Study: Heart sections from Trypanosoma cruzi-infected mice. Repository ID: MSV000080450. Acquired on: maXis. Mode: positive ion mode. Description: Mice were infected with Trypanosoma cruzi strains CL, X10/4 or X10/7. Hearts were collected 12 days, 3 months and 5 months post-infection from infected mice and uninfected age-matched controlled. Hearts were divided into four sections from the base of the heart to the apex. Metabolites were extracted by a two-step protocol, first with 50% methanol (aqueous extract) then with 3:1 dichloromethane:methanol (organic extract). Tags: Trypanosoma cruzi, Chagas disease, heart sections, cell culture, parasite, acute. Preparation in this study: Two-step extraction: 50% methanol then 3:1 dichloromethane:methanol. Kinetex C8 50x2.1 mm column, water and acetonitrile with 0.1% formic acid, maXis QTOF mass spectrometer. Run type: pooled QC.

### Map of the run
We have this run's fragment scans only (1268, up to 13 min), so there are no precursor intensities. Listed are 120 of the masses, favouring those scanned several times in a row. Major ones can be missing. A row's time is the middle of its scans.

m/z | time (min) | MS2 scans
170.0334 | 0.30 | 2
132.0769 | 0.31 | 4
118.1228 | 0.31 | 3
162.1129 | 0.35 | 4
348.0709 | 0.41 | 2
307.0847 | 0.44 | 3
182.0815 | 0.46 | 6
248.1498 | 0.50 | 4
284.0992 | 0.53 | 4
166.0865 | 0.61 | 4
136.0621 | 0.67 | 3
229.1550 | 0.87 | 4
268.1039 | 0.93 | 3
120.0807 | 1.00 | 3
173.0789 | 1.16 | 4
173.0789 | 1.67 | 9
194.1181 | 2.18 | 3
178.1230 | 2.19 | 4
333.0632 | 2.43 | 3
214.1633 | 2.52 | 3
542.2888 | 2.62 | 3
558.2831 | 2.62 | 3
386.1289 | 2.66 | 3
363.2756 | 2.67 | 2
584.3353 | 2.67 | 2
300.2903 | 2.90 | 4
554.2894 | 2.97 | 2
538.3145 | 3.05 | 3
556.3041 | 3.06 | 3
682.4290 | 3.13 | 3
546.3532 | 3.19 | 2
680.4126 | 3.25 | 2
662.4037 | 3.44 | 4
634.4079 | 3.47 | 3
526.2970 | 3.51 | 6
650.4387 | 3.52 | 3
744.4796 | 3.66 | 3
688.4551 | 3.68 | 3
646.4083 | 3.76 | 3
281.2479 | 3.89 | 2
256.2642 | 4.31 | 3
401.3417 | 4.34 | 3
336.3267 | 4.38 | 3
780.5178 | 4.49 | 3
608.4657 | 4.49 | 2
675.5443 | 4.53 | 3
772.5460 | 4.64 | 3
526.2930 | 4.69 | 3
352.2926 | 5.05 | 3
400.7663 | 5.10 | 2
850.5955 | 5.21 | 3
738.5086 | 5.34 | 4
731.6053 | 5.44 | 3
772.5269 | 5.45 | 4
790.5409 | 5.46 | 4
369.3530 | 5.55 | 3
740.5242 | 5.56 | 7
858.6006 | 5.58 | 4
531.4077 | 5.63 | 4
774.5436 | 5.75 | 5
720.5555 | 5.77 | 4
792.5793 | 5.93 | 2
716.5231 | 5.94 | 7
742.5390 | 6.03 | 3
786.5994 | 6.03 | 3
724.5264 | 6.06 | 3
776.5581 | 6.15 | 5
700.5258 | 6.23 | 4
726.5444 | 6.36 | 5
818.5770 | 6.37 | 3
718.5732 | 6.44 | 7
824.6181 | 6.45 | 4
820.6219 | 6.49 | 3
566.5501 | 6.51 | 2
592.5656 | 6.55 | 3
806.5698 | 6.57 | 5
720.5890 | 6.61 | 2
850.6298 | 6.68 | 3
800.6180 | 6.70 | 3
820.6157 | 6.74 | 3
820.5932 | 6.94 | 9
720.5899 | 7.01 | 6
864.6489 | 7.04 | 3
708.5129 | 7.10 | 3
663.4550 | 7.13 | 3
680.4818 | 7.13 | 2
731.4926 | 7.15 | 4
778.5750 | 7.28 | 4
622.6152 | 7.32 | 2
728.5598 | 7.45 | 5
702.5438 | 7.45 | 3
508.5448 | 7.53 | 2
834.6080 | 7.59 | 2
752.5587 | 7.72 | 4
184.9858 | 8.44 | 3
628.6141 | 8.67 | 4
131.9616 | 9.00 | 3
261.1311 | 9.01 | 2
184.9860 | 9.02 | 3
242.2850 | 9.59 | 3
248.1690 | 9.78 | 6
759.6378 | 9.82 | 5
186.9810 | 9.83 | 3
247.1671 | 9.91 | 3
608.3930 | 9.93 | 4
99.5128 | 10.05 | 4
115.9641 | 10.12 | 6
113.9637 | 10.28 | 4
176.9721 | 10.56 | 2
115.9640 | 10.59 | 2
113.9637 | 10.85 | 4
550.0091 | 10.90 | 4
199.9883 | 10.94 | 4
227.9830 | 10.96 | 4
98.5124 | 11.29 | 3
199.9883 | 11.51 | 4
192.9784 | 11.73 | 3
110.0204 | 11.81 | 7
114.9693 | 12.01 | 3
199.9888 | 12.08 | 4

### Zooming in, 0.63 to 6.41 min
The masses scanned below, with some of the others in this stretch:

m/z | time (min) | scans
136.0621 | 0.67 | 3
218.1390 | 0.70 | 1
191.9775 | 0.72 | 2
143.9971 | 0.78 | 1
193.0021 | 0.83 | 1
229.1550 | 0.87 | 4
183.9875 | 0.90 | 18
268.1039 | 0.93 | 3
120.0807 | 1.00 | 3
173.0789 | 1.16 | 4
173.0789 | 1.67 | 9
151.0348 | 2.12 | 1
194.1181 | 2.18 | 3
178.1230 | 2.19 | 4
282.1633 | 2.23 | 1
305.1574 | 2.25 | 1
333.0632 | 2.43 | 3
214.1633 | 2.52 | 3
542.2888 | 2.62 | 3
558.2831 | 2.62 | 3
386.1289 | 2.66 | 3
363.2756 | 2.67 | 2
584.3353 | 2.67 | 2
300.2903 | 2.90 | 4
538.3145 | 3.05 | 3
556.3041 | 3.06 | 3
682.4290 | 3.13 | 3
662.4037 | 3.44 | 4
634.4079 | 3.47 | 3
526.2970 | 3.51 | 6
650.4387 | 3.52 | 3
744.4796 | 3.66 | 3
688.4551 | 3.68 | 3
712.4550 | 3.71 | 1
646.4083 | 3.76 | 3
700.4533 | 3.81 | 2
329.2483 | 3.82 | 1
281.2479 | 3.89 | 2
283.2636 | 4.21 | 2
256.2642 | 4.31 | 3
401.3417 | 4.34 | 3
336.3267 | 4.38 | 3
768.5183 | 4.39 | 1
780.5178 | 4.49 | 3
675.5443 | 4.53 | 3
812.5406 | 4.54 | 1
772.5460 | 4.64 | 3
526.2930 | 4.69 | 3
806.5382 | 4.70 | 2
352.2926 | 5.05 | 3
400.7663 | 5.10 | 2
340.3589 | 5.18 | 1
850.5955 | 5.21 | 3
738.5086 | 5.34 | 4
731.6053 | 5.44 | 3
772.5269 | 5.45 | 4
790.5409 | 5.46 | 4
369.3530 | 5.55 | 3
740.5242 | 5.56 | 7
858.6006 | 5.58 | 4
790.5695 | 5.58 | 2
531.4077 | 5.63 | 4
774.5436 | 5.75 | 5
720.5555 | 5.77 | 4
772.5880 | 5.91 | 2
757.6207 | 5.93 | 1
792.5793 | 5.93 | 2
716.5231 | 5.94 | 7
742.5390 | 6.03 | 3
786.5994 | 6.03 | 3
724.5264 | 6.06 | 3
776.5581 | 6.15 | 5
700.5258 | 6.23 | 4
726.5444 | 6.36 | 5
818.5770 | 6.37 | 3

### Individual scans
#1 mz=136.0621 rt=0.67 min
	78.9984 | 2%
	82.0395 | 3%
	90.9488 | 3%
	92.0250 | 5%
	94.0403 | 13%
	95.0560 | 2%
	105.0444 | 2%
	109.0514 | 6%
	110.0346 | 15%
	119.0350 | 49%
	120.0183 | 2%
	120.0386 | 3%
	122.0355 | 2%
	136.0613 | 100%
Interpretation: Tentative composition C5H6N5+. This spectrum alone may not be enough to confirm it.
Peaks:
- 82.0395 = C3H4N3+ loss of C2H2N2
- 92.0250 = C4H2N3+ loss of CH4N2
- 94.0403 = C4H4N3+ loss of CH2N2
- 109.0514 = C4H5N4+ loss of HCN
- 119.0350 = C5H3N4+ loss of NH3
- 136.0613 = C5H6N5+ precursor

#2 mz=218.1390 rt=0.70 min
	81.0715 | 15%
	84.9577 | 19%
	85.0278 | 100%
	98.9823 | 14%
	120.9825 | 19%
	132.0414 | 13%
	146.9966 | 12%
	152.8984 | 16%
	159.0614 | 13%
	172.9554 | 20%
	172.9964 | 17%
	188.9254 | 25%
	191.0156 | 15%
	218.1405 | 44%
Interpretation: The ion is C10H20NO4+. Some main peaks are unassigned, so the spectrum may be mixed.

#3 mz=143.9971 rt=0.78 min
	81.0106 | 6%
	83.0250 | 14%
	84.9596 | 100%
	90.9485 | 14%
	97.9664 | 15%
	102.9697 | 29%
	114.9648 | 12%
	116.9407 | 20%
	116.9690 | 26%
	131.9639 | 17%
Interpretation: Likely inorganic or metal-containing ion.

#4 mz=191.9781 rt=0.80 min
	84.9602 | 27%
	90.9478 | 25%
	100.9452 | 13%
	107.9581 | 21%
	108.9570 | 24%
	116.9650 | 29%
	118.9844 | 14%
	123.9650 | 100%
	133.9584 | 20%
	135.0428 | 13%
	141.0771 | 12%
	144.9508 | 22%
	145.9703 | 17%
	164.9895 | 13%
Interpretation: Candidate ion formulas, none certain: C5H6NO3S2+, score 0.13.

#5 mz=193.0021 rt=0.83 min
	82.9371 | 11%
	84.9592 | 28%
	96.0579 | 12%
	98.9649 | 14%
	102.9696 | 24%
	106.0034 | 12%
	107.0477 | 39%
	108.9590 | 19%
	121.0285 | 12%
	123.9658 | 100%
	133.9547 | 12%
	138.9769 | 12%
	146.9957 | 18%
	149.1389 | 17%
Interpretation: Losses from the precursor: CH2O2 to 146.9957.

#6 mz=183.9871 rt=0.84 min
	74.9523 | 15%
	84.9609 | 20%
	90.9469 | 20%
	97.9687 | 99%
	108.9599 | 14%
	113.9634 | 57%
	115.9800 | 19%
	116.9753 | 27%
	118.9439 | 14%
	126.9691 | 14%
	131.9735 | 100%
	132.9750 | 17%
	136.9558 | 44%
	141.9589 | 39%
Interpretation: Likely inorganic or metal-containing ion.

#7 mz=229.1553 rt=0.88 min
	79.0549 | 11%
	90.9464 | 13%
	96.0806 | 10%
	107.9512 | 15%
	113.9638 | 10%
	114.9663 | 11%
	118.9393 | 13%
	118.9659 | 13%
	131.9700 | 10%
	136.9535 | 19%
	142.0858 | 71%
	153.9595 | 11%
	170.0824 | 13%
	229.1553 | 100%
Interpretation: Tentative composition C11H21N2O3+. This spectrum alone may not be enough to confirm it.

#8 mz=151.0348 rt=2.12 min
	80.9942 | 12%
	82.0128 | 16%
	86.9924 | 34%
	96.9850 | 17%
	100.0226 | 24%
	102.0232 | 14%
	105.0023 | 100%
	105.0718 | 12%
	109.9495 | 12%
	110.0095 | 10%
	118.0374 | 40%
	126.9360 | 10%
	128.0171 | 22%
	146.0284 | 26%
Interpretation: Reads as magnesium adduct ion (MgC5H7N2O2+).

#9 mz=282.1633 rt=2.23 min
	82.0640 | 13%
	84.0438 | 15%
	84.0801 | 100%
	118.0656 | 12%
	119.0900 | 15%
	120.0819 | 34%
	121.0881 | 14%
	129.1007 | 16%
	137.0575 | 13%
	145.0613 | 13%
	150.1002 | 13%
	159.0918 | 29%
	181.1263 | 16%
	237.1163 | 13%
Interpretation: Candidate ion formulas, none certain: C14H24N3OS+, score 0.14. Low-mass fragments fit 120.0819 C8H10N+, 118.0656 C8H8N+, 84.0801 C5H10N+, 84.0438 C4H6NO+. Commonly read as 120.0819 (phenylalanine immonium), 84.0801 (lysine or pipecolate immonium), 84.0438 (glutamate or glutamine fragment), though other structures fit.

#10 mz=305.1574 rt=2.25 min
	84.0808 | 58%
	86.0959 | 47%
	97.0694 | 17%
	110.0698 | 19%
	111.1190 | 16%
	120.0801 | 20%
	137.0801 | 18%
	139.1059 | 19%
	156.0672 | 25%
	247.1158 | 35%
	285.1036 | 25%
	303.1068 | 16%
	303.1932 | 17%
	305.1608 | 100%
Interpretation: Low-mass fragments fit 86.0959 C5H12N+, 84.0808 C5H10N+. Commonly read as 86.0959 (leucine or isoleucine immonium), 84.0808 (lysine or pipecolate immonium), though other structures fit.

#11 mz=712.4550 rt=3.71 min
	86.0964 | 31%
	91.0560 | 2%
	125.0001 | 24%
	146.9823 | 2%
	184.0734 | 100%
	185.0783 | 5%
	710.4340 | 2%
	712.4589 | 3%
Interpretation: The ion is C38H67NO9P+.
Peaks:
- 86.0964 = C5H12N+
- 712.4589 = C38H67NO9P+ precursor

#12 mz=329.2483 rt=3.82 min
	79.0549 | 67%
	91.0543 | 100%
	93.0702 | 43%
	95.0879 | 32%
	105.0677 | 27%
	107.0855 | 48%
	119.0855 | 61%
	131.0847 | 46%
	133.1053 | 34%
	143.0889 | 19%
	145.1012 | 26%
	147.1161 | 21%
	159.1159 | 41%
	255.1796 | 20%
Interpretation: The ion is C22H33O2+.
Peaks:
- 79.0549 = C6H7+
- 91.0543 = C7H7+
- 93.0702 = C7H9+
- 107.0855 = C8H11+
- 119.0855 = C9H11+
- 131.0847 = C10H11+
- 145.1012 = C11H13+
- 147.1161 = C11H15+
- 159.1159 = C12H15+

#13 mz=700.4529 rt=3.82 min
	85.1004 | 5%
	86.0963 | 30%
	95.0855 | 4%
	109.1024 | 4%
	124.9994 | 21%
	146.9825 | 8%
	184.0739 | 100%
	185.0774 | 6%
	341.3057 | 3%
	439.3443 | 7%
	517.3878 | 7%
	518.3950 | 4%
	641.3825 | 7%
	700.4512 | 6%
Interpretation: Tentative composition C35H68NNaO9P+.
Peaks:
- 85.1004 = C6H13+
- 86.0963 = C5H12N+
- 95.0855 = C7H11+
- 146.9825 = C2H5NaO4P+
- 439.3443 = C26H47O5+
- 641.3825 = C32H59NaO9P+ loss of C3H9N
- 700.4512 = C35H68NNaO9P+ precursor

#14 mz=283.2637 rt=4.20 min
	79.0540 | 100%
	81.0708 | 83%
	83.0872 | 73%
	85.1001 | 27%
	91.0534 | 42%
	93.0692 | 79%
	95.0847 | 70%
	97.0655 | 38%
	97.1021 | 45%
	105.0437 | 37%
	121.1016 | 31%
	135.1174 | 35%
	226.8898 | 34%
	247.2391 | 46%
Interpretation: C18H35O2+; most likely C18H34O2 as [M+H]+. No structure assigned.
Peaks:
- 79.0540 = C6H7+
- 81.0708 = C6H9+
- 91.0534 = C7H7+
- 93.0692 = C7H9+
- 95.0847 = C7H11+
- 97.0655 = C6H9O+
- 97.1021 = C7H13+
- 121.1016 = C9H13+
- 135.1174 = C10H15+

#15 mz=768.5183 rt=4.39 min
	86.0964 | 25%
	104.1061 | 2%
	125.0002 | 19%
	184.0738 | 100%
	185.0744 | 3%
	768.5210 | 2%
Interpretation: Probably PC 34:5;O, C42H74NO9P, as [M+H]+.
Peaks:
- 86.0964 = C5H12N+
- 768.5210 = C42H75NO9P+ precursor

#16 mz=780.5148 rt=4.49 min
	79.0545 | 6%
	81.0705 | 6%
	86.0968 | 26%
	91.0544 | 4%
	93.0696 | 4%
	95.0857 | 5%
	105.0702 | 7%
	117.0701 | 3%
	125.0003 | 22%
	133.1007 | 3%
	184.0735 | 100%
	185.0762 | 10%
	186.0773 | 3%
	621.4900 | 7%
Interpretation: Low-mass fragments fit 105.0702 C8H9+, 86.0968 C5H12N+, 81.0705 C6H9+, 79.0545 C6H7+.

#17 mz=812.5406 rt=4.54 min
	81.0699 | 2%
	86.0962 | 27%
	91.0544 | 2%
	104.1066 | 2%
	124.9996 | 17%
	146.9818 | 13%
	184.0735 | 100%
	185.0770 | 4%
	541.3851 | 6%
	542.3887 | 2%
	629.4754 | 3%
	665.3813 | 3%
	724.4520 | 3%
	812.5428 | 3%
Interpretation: C44H79NO10P+; most likely C44H78NO10P as [M+H]+. No structure assigned.
Peaks:
- 86.0962 = C5H12N+
- 541.3851 = C27H58O8P+
- 812.5428 = C44H79NO10P+ precursor

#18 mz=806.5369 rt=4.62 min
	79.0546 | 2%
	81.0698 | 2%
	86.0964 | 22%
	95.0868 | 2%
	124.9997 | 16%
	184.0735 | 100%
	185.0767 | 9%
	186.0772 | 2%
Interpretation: Tentative composition C45H77NO9P+.
Peaks:
- 86.0964 = C5H12N+

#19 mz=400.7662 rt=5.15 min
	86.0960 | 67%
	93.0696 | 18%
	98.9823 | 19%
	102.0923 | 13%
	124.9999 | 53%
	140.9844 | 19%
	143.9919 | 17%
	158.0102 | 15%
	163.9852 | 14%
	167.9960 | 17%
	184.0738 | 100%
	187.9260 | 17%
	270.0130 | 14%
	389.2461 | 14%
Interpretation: Low-mass fragments fit 102.0923 C5H12NO+, 93.0696 C7H9+, 86.0960 C5H12N+.

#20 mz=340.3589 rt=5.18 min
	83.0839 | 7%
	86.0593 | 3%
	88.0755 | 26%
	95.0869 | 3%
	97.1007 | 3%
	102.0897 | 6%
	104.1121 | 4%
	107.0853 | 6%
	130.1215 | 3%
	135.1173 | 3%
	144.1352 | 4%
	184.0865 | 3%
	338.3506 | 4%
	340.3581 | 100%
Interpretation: Tentatively Docosanamide, CCCCCCCCCCCCCCCCCCCCCC(N)=O or a related isomer (C22H45NO, [M+H]+).

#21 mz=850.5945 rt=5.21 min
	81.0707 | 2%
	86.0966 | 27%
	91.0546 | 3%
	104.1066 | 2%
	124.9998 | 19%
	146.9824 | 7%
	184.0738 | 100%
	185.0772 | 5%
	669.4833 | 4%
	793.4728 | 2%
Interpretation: Tentatively the lipid PC 40:6;O (C48H84NO9P, [M+H]+).
Peaks:
- 86.0966 = C5H12N+
- 669.4833 = C38H70O7P+

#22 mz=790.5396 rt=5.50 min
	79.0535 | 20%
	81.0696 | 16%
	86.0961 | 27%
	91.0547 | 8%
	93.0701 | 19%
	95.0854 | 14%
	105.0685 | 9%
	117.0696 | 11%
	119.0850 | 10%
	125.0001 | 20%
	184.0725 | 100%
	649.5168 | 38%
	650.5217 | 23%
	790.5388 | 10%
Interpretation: The ion is C45H77NO8P+. Likely class: Glycerophospholipids.
Peaks:
- 79.0535 = C6H7+
- 81.0696 = C6H9+
- 86.0961 = C5H12N+
- 91.0547 = C7H7+
- 93.0701 = C7H9+
- 95.0854 = C7H11+
- 117.0696 = C9H9+
- 119.0850 = C9H11+
- 790.5388 = C45H77NO8P+ precursor

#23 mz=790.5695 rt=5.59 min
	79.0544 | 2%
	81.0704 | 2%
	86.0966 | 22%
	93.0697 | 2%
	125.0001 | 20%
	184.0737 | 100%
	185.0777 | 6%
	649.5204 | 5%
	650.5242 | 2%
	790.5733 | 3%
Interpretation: [M+H]+ of PC O-38:7, C46H80NO7P.
Peaks:
- 86.0966 = C5H12N+
- 790.5733 = C46H81NO7P+ precursor

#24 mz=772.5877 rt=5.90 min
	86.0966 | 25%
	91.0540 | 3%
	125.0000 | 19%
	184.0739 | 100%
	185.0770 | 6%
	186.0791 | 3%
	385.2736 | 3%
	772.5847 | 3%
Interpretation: The ion is C43H83NO8P+. Likely class: Glycerophospholipids.
Peaks:
- 86.0966 = C5H12N+
- 772.5847 = C43H83NO8P+ precursor

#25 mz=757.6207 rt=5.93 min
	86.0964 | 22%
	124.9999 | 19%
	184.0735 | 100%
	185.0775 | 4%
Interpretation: Level 3: SM 38:2;O2 | C43H85N2O6P | [M+H]+.
Peaks:
- 86.0964 = C5H12N+

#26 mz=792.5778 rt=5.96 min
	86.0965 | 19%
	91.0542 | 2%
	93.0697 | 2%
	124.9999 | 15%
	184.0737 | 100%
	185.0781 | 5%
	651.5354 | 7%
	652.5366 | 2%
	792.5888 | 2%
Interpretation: [M+H]+ of PC 34:1;O2, C42H82NO10P.
Peaks:
- 86.0965 = C5H12N+
- 651.5354 = C36H76O7P+

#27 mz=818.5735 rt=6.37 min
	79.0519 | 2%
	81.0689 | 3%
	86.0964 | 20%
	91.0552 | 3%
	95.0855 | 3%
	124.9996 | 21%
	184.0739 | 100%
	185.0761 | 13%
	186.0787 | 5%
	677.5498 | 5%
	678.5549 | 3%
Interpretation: The ion is C47H81NO8P+. Likely class: Glycerophospholipids.
Peaks:
- 86.0964 = C5H12N+

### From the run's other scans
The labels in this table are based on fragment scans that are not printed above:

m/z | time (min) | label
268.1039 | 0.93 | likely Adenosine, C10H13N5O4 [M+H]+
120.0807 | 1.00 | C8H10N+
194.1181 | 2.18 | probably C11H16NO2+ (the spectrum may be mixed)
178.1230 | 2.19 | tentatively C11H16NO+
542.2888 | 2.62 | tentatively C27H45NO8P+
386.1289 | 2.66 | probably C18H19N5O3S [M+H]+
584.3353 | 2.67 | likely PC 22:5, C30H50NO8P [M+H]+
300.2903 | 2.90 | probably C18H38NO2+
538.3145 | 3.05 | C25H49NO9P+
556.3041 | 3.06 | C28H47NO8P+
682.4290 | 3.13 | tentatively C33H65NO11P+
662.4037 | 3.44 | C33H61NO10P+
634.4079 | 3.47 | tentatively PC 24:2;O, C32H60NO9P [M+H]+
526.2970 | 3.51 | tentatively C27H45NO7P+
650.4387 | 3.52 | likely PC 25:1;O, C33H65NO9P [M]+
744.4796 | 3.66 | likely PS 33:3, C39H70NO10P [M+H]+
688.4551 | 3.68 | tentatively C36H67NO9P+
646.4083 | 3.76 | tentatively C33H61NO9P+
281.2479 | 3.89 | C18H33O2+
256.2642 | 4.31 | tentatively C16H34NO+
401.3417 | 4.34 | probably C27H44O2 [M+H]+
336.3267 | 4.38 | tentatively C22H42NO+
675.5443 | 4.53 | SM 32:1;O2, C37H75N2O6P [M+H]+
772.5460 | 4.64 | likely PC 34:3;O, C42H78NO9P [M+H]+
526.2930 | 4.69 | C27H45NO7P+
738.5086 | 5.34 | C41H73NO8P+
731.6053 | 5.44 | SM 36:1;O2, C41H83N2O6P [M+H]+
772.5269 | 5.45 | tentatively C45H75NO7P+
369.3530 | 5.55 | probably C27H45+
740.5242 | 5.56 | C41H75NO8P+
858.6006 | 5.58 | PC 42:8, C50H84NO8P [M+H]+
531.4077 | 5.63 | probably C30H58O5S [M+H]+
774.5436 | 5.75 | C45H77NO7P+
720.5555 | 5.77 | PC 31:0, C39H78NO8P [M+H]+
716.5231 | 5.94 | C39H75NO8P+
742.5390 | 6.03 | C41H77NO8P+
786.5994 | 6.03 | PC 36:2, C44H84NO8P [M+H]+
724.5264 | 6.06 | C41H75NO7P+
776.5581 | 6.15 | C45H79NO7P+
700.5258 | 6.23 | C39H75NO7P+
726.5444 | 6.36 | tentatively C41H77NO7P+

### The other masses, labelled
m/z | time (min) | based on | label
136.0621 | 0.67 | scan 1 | tentatively C5H6N5+
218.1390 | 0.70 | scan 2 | probably C10H20NO4+ (the spectrum may be mixed)
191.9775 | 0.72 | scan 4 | unassigned
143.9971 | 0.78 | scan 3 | probably an inorganic or metal-containing ion
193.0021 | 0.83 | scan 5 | unassigned
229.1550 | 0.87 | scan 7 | tentatively C11H21N2O3+
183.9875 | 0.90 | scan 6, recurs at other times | probably an inorganic or metal-containing ion (perhaps background, or a peak's tail)
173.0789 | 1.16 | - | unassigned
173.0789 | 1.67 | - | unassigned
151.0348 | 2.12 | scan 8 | probably a magnesium adduct ion
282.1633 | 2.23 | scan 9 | unassigned
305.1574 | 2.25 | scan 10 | unassigned
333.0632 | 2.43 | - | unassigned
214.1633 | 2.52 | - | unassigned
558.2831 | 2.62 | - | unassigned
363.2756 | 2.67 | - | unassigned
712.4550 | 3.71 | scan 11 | C38H67NO9P+
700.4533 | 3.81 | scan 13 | tentatively C35H68NNaO9P+
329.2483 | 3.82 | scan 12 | C22H33O2+
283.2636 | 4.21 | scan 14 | probably C18H34O2 [M+H]+
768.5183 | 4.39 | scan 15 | likely PC 34:5;O, C42H74NO9P [M+H]+
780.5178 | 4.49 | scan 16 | unassigned
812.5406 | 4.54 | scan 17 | probably C44H78NO10P [M+H]+
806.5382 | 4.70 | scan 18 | tentatively C45H77NO9P+
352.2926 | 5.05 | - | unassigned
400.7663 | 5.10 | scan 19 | unassigned
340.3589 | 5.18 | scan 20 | tentatively Docosanamide or an isomer, C22H45NO [M+H]+, usually a lab contaminant
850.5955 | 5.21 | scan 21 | tentatively PC 40:6;O, C48H84NO9P [M+H]+
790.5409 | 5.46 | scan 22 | C45H77NO8P+
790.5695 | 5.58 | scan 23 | PC O-38:7, C46H80NO7P [M+H]+
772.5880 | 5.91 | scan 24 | C43H83NO8P+
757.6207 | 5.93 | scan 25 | SM 38:2;O2, C43H85N2O6P [M+H]+
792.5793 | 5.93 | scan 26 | PC 34:1;O2, C42H82NO10P [M+H]+
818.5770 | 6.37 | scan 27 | C47H81NO8P+